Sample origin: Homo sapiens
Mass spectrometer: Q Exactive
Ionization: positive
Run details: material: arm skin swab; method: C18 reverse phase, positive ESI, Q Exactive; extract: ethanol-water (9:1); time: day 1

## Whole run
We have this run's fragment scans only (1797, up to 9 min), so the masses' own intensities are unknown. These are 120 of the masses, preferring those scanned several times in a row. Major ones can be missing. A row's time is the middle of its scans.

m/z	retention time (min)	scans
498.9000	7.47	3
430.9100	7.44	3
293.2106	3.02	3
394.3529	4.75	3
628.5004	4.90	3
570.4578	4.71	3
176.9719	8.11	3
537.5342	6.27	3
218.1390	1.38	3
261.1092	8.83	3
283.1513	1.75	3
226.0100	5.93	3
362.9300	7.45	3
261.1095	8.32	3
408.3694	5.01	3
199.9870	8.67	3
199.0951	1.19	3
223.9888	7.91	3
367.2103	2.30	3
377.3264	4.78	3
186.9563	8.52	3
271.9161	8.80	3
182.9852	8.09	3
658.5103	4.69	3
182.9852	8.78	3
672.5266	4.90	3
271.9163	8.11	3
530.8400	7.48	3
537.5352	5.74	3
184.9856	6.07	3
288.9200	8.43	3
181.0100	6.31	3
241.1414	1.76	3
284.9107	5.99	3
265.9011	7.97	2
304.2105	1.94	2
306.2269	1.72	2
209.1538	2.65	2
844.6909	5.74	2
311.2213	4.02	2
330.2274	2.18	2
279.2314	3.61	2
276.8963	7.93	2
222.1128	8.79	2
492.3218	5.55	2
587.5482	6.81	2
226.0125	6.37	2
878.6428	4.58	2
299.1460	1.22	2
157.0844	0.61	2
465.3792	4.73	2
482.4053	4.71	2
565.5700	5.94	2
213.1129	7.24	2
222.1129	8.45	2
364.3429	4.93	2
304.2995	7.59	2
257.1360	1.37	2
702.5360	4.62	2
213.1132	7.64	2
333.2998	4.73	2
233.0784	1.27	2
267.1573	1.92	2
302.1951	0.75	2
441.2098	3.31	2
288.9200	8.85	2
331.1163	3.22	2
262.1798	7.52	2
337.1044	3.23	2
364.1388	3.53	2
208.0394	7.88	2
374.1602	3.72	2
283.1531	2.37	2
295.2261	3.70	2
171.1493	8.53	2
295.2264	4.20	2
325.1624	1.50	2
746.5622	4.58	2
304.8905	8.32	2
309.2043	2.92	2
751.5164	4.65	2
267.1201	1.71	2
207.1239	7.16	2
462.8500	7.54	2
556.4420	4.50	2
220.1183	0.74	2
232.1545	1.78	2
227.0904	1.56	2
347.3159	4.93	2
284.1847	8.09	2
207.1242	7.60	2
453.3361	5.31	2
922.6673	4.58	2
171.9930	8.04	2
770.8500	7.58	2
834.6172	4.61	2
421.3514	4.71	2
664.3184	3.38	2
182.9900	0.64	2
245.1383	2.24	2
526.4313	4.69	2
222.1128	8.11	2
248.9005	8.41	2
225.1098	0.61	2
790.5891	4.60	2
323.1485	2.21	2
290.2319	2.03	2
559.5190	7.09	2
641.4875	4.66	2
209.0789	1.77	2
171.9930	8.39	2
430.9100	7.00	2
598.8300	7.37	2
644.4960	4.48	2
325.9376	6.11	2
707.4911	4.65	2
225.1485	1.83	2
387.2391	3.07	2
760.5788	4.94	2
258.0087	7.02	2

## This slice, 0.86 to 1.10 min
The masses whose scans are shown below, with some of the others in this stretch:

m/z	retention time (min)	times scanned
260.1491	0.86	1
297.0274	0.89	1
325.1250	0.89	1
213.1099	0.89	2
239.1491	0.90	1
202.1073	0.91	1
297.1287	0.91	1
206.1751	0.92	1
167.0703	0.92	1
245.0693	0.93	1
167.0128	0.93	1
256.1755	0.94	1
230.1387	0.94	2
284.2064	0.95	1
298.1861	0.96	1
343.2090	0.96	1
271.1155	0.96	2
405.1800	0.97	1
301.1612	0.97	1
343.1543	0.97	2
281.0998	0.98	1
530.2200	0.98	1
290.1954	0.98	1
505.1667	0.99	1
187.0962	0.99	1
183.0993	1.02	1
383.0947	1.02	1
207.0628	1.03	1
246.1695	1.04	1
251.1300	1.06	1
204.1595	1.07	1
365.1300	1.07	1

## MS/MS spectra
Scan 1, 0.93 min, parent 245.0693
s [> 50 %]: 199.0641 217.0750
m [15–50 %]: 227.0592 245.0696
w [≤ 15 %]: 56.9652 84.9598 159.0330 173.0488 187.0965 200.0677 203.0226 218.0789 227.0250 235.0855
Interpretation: Reads as metal adduct ion. (p = 0.85)

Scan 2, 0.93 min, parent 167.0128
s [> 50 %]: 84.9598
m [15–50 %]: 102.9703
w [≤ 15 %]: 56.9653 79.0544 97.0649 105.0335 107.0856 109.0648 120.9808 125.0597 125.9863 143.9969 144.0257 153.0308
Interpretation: Reads as inorganic or metal-containing ion. (p = 0.80)

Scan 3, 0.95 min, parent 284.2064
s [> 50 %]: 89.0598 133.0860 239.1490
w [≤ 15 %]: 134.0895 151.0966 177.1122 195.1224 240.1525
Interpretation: [M+NH4]+ of C12H26O6; best candidate, uncertain: 3,6,9,12,15-Pentaoxaheptadecan-1-ol, CCOCCOCCOCCOCCOCCO. (p = 0.55).
Annotated peaks: 89.0598 C4H9O2+; 133.0860 C6H13O3+; 151.0966 C6H15O4+; 239.1490 C10H23O6+
Possible structures for C12H26O6 [M+NH4]+ (probability): 3,6,9,12,15-Pentaoxaheptadecan-1-ol, CCOCCOCCOCCOCCOCCO: 55%; none of these: 45%

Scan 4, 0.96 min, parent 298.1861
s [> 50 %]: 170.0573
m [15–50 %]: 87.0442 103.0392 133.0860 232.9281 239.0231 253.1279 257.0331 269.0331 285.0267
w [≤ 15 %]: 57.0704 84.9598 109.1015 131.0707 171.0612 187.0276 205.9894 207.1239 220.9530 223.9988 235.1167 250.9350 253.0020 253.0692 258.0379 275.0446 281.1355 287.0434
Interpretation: Ion C12H28NO7+, likely [M+NH4]+ of C12H24O7; structure open.

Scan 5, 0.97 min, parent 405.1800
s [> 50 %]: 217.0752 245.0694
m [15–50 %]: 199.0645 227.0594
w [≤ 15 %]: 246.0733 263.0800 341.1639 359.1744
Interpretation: Candidate ion formulas, none certain: C16H29N4O6S+ 0.22. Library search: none.

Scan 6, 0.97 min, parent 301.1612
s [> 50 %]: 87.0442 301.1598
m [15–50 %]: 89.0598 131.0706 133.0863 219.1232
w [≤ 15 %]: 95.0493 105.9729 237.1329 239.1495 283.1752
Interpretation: Small ions: 133.0863 C6H13O3+, 131.0706 C6H11O3+, 89.0598 C4H9O2+, 87.0442 C4H7O2+. Possible markers: 133.0863 (polyethylene glycol unit), 89.0598 (polyethylene glycol unit). Candidate ion formulas, none certain: C10H25N2O8+ 0.13. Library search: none.

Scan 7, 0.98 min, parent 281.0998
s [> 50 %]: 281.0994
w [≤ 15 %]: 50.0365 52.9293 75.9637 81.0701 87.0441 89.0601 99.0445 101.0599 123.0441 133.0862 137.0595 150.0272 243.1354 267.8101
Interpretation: Best ion formula, uncertain: C12H18NaO6+. A better scan would help confirm this. (p = 0.77).
Annotated peaks: 81.0701 C6H9+; 87.0441 C4H7O2+; 89.0601 C4H9O2+; 99.0445 C5H7O2+; 101.0599 C5H9O2+; 123.0441 C7H7O2+; 133.0862 C6H13O3+; 137.0595 C8H9O2+; 281.0994 C12H18NaO6+ (precursor)

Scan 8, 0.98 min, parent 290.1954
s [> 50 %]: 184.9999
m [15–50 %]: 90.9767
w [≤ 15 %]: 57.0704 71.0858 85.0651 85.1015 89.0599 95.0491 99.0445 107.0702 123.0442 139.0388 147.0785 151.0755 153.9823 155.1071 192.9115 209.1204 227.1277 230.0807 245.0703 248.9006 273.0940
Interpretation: Best ion formula, uncertain: C14H28NO5+. A better scan would help confirm this. Some main peaks are unassigned, so the spectrum may be mixed.

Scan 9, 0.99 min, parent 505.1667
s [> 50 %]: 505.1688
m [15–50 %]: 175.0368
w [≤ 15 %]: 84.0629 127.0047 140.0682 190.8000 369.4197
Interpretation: Best ion formula, uncertain: C23H30NaO11+. A better scan would help confirm this.

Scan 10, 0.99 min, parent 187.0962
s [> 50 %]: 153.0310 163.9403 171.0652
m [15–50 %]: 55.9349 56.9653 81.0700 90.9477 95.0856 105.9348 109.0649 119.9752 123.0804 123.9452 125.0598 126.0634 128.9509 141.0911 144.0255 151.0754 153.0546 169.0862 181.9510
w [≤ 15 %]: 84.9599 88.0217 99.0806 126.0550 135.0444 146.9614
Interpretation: Composition C9H15O4+; not identified further. May be an in-source fragment.

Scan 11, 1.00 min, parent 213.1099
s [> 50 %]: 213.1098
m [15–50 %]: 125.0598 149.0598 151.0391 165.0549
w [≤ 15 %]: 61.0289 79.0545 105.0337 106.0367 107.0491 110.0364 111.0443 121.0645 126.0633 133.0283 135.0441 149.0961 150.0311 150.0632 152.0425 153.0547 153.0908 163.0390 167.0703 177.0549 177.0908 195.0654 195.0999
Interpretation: Best ion formula, uncertain: C9H18NaO4+. This spectrum alone may not be enough to confirm it. Some main peaks are unassigned, so the spectrum may be mixed.

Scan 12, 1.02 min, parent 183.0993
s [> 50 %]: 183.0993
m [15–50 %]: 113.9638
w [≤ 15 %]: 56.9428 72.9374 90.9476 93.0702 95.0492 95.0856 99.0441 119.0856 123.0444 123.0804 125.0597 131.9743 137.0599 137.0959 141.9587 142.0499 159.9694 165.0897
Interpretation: Best ion formula, uncertain: C6H11N6O+. A better scan would help confirm this.

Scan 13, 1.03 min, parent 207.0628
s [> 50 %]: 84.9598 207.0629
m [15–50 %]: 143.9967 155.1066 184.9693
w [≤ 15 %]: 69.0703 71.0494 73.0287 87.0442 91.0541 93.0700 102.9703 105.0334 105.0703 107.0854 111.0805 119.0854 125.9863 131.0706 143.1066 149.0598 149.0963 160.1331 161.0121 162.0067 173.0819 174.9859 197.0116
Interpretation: Composition C9H12NaO4+; not identified further. This ion alone may not settle the call. Some main peaks are unassigned, so the spectrum may be mixed.

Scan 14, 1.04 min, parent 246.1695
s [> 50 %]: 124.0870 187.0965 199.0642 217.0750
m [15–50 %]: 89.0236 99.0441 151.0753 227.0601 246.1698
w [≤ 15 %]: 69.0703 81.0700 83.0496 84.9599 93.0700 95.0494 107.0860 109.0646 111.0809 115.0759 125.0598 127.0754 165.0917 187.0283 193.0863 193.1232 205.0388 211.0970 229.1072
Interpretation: Ion C12H24NO4+, likely [M]+ of C12H24NO4; structure open.

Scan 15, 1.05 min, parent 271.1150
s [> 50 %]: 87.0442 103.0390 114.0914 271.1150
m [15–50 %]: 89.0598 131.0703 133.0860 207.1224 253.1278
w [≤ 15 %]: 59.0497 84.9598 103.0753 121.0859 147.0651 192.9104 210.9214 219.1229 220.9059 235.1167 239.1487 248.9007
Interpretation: Best ion formula, uncertain: C11H20NaO6+. This ion alone may not settle the call. (p = 0.72).
Annotated peaks: 59.0497 C3H7O+; 87.0442 C4H7O2+; 89.0598 C4H9O2+; 103.0390 C4H7O3+; 121.0859 C5H13O3+; 131.0703 C6H11O3+; 133.0860 C6H13O3+; 147.0651 C6H11O4+; 207.1224 C9H19O5+; 219.1229 C10H19O5+; 235.1167 C10H19O6+; 271.1150 C11H20NaO6+ (precursor)

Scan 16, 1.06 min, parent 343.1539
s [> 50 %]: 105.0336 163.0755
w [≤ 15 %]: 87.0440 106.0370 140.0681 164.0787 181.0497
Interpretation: [M+H]+ of C20H22O5; best candidate, uncertain: Di(propylene glycol) dibenzoate, CC(COCC(C)OC(=O)c1ccccc1)OC(=O)c1ccccc1. (p = 0.60).
Annotated peaks: 105.0336 C7H5O+; 163.0755 C10H11O2+; 181.0497 C9H9O4+
Possible structures for C20H22O5 [M+H]+ (probability): Di(propylene glycol) dibenzoate, CC(COCC(C)OC(=O)c1ccccc1)OC(=O)c1ccccc1: 60%; 2-(2-benzoyloxypropoxy)propyl benzoate, CC(COC(=O)c1ccccc1)OCC(C)OC(=O)c1ccccc1: 11%; 3-(3-benzoyloxypropoxy)propyl benzoate, O=C(OCCCOCCCOC(=O)c1ccccc1)c1ccccc1: 10%; 2-(1-benzoyloxypropan-2-yloxy)propyl benzoate, CC(COC(=O)c1ccccc1)OC(C)COC(=O)c1ccccc1: 9%; none of these: 10%

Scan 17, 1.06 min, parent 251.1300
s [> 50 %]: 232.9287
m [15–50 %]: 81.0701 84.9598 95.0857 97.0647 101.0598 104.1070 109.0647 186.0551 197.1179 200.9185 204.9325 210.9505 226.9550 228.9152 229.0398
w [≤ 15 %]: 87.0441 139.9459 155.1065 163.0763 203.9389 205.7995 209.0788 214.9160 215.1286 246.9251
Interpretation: Small ions: 95.0857 C7H11+, 87.0441 C4H7O2+, 81.0701 C6H9+. No formula scored well. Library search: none.

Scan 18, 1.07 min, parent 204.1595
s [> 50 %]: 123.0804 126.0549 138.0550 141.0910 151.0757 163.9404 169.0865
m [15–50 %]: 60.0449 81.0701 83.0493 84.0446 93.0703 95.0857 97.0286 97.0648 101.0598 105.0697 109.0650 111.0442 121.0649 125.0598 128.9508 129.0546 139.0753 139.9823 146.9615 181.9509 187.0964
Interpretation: Best ion formula, uncertain: C10H22NO3+. Some main peaks are unassigned, so the spectrum may be mixed.

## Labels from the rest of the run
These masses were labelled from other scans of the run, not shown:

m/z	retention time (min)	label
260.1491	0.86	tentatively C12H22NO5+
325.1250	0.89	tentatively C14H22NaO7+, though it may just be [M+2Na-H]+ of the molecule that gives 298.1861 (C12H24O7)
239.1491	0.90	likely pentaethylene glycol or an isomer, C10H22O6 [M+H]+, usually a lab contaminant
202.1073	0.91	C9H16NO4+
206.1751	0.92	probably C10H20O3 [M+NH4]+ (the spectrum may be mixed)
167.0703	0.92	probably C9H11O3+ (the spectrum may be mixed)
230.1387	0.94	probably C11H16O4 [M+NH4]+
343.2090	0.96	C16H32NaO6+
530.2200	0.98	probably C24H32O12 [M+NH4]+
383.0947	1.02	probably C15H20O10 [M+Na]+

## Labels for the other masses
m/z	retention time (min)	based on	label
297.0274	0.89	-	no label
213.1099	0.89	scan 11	tentatively C9H18NaO4+ (the spectrum may be mixed)
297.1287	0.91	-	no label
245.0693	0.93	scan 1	probably a metal adduct ion
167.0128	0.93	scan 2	probably an inorganic or metal-containing ion
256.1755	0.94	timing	probably [M+NH4]+ of the molecule that gives 239.1491 (likely pentaethylene glycol or an isomer), usually a lab contaminant
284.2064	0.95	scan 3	tentatively 3,6,9,12,15-Pentaoxaheptadecan-1-ol, C12H26O6 [M+NH4]+, usually a lab contaminant
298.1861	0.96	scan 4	probably C12H24O7 [M+NH4]+
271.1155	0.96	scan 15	tentatively C11H20NaO6+
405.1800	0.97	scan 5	no label
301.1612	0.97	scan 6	no label
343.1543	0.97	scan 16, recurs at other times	tentatively Di(propylene glycol) dibenzoate, C20H22O5 [M+H]+, usually a lab contaminant (perhaps background, or a peak's tail)
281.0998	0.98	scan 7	tentatively C12H18NaO6+
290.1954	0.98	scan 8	tentatively C14H28NO5+ (the spectrum may be mixed)
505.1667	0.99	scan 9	tentatively C23H30NaO11+
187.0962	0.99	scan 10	probably C9H15O4+
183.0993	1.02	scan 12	tentatively C6H11N6O+
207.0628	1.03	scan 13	probably C9H12NaO4+ (the spectrum may be mixed)
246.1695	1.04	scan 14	probably C12H24NO4 [M]+
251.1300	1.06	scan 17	no label
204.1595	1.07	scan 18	tentatively C10H22NO3+ (the spectrum may be mixed)
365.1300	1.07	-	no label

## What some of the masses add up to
- At 0.90 min, 2 masses probably come from one molecule, likely pentaethylene glycol or an isomer (C10H22O6), usually a lab contaminant: 239.1491 [M+H]+ and 256.1755 [M+NH4]+.